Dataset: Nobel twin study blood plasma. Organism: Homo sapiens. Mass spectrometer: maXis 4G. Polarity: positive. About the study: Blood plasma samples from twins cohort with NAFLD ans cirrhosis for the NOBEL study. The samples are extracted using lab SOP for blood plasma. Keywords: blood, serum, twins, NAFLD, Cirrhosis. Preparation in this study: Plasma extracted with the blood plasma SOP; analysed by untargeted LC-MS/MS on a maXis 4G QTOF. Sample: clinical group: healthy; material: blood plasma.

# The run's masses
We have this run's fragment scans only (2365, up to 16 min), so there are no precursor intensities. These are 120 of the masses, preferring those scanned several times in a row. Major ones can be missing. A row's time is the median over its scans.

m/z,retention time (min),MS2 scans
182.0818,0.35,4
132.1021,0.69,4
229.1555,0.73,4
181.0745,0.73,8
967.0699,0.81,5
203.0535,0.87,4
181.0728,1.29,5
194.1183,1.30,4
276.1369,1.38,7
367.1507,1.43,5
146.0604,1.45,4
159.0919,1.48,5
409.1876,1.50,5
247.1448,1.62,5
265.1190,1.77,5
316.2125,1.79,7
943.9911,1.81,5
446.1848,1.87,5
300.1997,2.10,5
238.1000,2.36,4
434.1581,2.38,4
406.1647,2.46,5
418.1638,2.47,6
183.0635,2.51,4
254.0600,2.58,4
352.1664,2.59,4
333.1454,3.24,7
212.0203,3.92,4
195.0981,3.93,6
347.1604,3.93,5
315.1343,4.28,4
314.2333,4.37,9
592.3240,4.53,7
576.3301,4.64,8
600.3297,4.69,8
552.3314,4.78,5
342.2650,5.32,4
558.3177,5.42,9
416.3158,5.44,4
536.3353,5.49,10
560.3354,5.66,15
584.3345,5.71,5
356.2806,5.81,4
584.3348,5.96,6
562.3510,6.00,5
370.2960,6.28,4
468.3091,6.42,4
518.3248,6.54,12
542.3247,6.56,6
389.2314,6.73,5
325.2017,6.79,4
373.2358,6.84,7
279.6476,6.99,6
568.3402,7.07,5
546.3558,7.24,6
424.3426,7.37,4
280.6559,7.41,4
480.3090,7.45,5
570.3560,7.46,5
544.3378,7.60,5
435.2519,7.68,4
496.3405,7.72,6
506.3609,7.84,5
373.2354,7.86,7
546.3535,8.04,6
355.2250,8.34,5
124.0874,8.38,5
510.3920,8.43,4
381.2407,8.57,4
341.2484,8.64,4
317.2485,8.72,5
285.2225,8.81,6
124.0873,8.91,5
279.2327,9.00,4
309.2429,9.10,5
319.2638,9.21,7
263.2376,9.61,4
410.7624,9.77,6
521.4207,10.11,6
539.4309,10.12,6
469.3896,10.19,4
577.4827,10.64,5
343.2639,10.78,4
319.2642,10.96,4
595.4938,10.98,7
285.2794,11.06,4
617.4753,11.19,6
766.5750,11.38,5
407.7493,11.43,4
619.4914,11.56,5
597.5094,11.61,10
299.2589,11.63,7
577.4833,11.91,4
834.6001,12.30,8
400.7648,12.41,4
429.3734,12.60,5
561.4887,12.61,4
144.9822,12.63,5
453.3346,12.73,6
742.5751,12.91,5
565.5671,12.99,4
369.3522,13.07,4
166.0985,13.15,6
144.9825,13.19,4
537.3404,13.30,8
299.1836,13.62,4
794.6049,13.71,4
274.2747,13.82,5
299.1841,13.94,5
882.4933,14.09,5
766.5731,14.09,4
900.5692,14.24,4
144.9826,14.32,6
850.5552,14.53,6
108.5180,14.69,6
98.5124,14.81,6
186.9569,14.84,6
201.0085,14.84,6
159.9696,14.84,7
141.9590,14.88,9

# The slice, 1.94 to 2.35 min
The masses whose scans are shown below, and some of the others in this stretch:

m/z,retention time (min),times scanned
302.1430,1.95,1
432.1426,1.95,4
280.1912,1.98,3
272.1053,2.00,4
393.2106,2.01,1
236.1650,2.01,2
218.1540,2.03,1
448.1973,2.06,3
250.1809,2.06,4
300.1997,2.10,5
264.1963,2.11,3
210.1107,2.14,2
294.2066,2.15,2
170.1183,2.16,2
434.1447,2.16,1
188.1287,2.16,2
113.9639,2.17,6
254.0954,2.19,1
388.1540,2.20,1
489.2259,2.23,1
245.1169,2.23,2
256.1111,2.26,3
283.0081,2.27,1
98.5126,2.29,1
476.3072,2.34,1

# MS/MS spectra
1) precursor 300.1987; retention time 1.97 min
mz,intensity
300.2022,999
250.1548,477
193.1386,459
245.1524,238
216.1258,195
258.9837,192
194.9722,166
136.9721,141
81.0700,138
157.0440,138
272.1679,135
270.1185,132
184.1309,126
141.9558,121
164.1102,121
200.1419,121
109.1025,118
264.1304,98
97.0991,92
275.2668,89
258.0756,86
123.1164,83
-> Precursor loses C2H4 to 272.1679. Small ions: 123.1164 C9H15+, 81.0700 C6H9+.

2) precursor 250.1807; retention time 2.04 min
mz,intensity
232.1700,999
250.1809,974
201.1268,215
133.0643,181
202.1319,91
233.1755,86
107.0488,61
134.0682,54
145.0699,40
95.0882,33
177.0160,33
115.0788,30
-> Precursor loses H2O to 232.1700. Candidate ion formulas, none certain: C15H24NO2+, score 0.91. Top candidate: [M+H]+ of C15H23NO2. If C15H24NO2+: fragments: 232.1700 C15H22NO+, 201.1268 C14H17O+, 133.0643 C9H9O+, 107.0488 C7H7O+. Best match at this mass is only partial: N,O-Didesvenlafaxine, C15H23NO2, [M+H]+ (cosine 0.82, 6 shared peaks).

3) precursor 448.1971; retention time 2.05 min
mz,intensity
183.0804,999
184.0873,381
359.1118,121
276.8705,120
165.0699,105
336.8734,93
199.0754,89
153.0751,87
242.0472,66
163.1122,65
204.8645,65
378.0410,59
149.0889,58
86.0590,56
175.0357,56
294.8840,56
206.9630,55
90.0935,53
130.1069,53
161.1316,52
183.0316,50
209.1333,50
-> Tentative composition C23H30NO8+.
Peak assignments:
m/z 153.0751 C5H13O5+
m/z 163.1122 C11H15O+
m/z 165.0699 C13H9+
m/z 183.0804 C13H11O+
m/z 199.0754 C13H11O2+
m/z 209.1333 C16H17+
m/z 359.1118 C19H19O7+

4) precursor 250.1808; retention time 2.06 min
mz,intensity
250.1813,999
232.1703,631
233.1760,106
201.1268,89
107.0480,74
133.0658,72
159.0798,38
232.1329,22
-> Level 2: N,O-Didesvenlafaxine | C15H23NO2 | [M+H]+ | CNCC(c1ccc(O)cc1)C1(O)CCCCC1 Regioisomers cannot be ruled out by MS2. Compound class: Organic oxygen compounds > Organooxygen compounds.
Peak assignments:
m/z 133.0658 C9H9O+
m/z 201.1268 C14H17O+
m/z 232.1703 C15H22NO+
m/z 250.1813 precursor

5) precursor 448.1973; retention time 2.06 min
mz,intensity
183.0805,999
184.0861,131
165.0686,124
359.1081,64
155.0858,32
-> Tentative composition C23H30NO8+. This scan alone may not settle the call.
Peak assignments:
m/z 183.0805 C13H11O+

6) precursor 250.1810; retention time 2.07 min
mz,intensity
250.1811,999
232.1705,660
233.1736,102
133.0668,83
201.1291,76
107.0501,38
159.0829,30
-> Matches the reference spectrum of N,O-Didesvenlafaxine. Formula C15H23NO2, ion [M+H]+, structure CNCC(c1ccc(O)cc1)C1(O)CCCCC1. Class: Organic oxygen compounds / Organooxygen compounds.
Peak assignments:
m/z 232.1705 C15H22NO+
m/z 250.1811 precursor

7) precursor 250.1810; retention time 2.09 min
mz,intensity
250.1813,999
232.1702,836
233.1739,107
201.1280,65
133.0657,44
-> Precursor loses H2O to 232.1702. Candidate ion formulas, none certain: C15H24NO2+, score 0.92. Top candidate: [M+H]+ of C15H23NO2. If C15H24NO2+: assigned ions: 232.1702 C15H22NO+, 201.1280 C14H17O+, 133.0657 C9H9O+. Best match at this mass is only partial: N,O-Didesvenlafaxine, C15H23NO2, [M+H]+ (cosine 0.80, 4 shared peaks).

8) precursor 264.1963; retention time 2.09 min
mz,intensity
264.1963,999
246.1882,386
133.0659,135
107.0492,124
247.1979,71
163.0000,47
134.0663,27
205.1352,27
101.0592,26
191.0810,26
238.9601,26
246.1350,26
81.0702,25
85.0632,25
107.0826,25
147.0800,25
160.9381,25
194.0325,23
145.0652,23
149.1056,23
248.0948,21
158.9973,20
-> Ion formula C16H26NO2+; adduct and structure open.

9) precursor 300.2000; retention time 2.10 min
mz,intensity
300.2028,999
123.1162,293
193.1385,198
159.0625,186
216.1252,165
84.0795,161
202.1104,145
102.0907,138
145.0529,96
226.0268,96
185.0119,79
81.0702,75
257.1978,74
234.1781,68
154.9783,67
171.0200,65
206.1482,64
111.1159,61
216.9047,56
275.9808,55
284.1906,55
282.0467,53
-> Small ions: 123.1162 C9H15+, 81.0702 C6H9+.

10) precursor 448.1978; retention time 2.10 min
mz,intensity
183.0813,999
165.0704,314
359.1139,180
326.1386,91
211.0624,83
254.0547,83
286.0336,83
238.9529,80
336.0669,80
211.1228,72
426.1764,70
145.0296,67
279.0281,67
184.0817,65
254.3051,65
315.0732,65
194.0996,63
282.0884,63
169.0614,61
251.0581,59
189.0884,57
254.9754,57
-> Tentative composition C23H30NO8+.
Peak assignments:
m/z 145.0296 C9H5O2+
m/z 165.0704 C13H9+
m/z 183.0813 C13H11O+
m/z 326.1386 C19H20NO4+
m/z 359.1139 C19H19O7+

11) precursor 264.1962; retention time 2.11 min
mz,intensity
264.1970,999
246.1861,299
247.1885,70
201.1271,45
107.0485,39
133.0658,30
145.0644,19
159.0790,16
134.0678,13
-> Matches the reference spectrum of Desvenlafaxine. Formula C16H25NO2, ion [M+H]+, structure CN(C)CC(c1ccc(O)cc1)C1(O)CCCCC1. Belongs to Organic oxygen compounds > Organooxygen compounds.
Peak assignments:
m/z 133.0658 C9H9O+
m/z 145.0644 C10H9O+
m/z 201.1271 C14H17O+
m/z 246.1861 C16H24NO+
m/z 264.1970 precursor

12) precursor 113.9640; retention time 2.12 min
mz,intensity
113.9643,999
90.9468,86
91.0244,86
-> Probably not a sample metabolite as such: iron adduct ion, FeC2H4NO+. This scan alone may not settle the call.

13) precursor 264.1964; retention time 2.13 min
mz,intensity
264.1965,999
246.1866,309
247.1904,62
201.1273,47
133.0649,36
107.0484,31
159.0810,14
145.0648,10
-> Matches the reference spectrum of Desvenlafaxine. Formula C16H25NO2, ion [M+H]+, structure c1(O)ccc(C(CN(C)C)C2(O)CCCCC2)cc1. Compound class: Organic oxygen compounds > Organooxygen compounds.
Peak assignments:
m/z 133.0649 C9H9O+
m/z 145.0648 C10H9O+
m/z 201.1273 C14H17O+
m/z 246.1866 C16H24NO+
m/z 264.1965 precursor

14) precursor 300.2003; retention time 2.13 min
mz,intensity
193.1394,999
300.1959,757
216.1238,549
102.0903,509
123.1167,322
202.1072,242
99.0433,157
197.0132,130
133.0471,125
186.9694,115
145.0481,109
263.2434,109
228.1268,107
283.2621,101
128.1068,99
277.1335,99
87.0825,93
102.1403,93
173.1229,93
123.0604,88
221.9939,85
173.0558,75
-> Small ions: 123.1167 C9H15+.

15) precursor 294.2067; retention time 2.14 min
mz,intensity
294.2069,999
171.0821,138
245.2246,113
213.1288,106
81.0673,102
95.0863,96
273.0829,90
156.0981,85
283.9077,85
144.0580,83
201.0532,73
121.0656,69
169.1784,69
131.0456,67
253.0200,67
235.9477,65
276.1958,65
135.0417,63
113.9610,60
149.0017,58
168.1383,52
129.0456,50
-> Tentative composition C17H28NO3+.

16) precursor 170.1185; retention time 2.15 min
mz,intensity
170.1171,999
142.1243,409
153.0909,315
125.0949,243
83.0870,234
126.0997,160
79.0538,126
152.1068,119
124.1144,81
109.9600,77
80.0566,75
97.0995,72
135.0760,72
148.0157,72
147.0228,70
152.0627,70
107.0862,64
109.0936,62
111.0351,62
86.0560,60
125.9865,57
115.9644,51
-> Tentative composition C9H16NO2+.

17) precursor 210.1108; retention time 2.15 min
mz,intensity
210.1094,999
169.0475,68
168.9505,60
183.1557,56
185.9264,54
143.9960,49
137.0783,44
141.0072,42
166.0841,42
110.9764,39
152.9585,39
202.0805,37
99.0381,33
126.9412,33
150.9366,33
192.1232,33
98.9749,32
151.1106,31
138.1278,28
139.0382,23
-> Tentative composition C9H17NNaO3+. This scan alone may not settle the call.

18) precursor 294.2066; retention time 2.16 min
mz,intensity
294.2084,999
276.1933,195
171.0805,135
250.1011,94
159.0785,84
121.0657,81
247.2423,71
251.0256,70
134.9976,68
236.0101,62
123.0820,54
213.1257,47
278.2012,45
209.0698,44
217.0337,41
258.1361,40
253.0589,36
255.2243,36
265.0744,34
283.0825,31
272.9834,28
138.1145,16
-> Tentative composition C17H28NO3+.

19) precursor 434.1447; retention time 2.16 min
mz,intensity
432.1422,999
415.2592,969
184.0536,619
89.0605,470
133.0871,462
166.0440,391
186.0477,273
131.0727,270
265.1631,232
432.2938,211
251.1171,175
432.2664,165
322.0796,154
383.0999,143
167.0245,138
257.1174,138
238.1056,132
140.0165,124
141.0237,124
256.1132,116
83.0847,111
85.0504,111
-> Small ions: 89.0605 C4H9O2+.

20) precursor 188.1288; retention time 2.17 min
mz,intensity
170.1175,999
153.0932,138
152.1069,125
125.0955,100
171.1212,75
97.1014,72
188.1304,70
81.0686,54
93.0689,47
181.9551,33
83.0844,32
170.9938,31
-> Ion C9H18NO3+, likely [M+H]+ of C9H17NO3; structure open. This scan alone may not settle the call.
Peak assignments:
m/z 97.1014 C7H13+
m/z 125.0955 C8H13O+
m/z 152.1069 C9H14NO+
m/z 170.1175 C9H16NO2+
m/z 188.1304 precursor

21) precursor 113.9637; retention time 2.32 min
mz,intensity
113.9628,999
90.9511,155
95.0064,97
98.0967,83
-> Probably not a sample metabolite as such: iron adduct ion, FeC2H4NO+. This scan alone may not settle the call.

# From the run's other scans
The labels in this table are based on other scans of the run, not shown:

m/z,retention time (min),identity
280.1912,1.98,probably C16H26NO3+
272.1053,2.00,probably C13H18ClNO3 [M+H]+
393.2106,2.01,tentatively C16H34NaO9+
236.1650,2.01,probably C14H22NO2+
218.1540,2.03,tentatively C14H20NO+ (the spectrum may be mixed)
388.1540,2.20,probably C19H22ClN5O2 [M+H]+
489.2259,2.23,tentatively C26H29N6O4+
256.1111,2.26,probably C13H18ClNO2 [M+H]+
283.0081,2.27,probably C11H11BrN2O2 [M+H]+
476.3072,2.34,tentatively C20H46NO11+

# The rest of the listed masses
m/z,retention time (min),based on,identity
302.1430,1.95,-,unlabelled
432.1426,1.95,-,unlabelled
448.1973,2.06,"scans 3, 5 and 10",tentatively C23H30NO8+
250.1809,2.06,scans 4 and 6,"putatively N,O-Didesvenlafaxine, C15H23NO2 [M+H]+"
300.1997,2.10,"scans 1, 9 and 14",unlabelled
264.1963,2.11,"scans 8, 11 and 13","putatively Desvenlafaxine, C16H25NO2 [M+H]+"
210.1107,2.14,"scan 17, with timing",probably [M+Na]+ of the molecule that gives 188.1287 (C9H17NO3)
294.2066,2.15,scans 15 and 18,tentatively C17H28NO3+
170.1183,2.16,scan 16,tentatively C9H16NO2+
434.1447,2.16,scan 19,unlabelled
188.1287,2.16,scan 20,probably C9H17NO3 [M+H]+
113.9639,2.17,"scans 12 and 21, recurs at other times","probably an iron adduct ion (perhaps background, or a peak's tail)"
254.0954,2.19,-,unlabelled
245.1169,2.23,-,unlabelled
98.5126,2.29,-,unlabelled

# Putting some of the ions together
- At 2.16 min, 2 masses probably come from one molecule, C9H17NO3: 188.1287 [M+H]+ and 210.1107 [M+Na]+.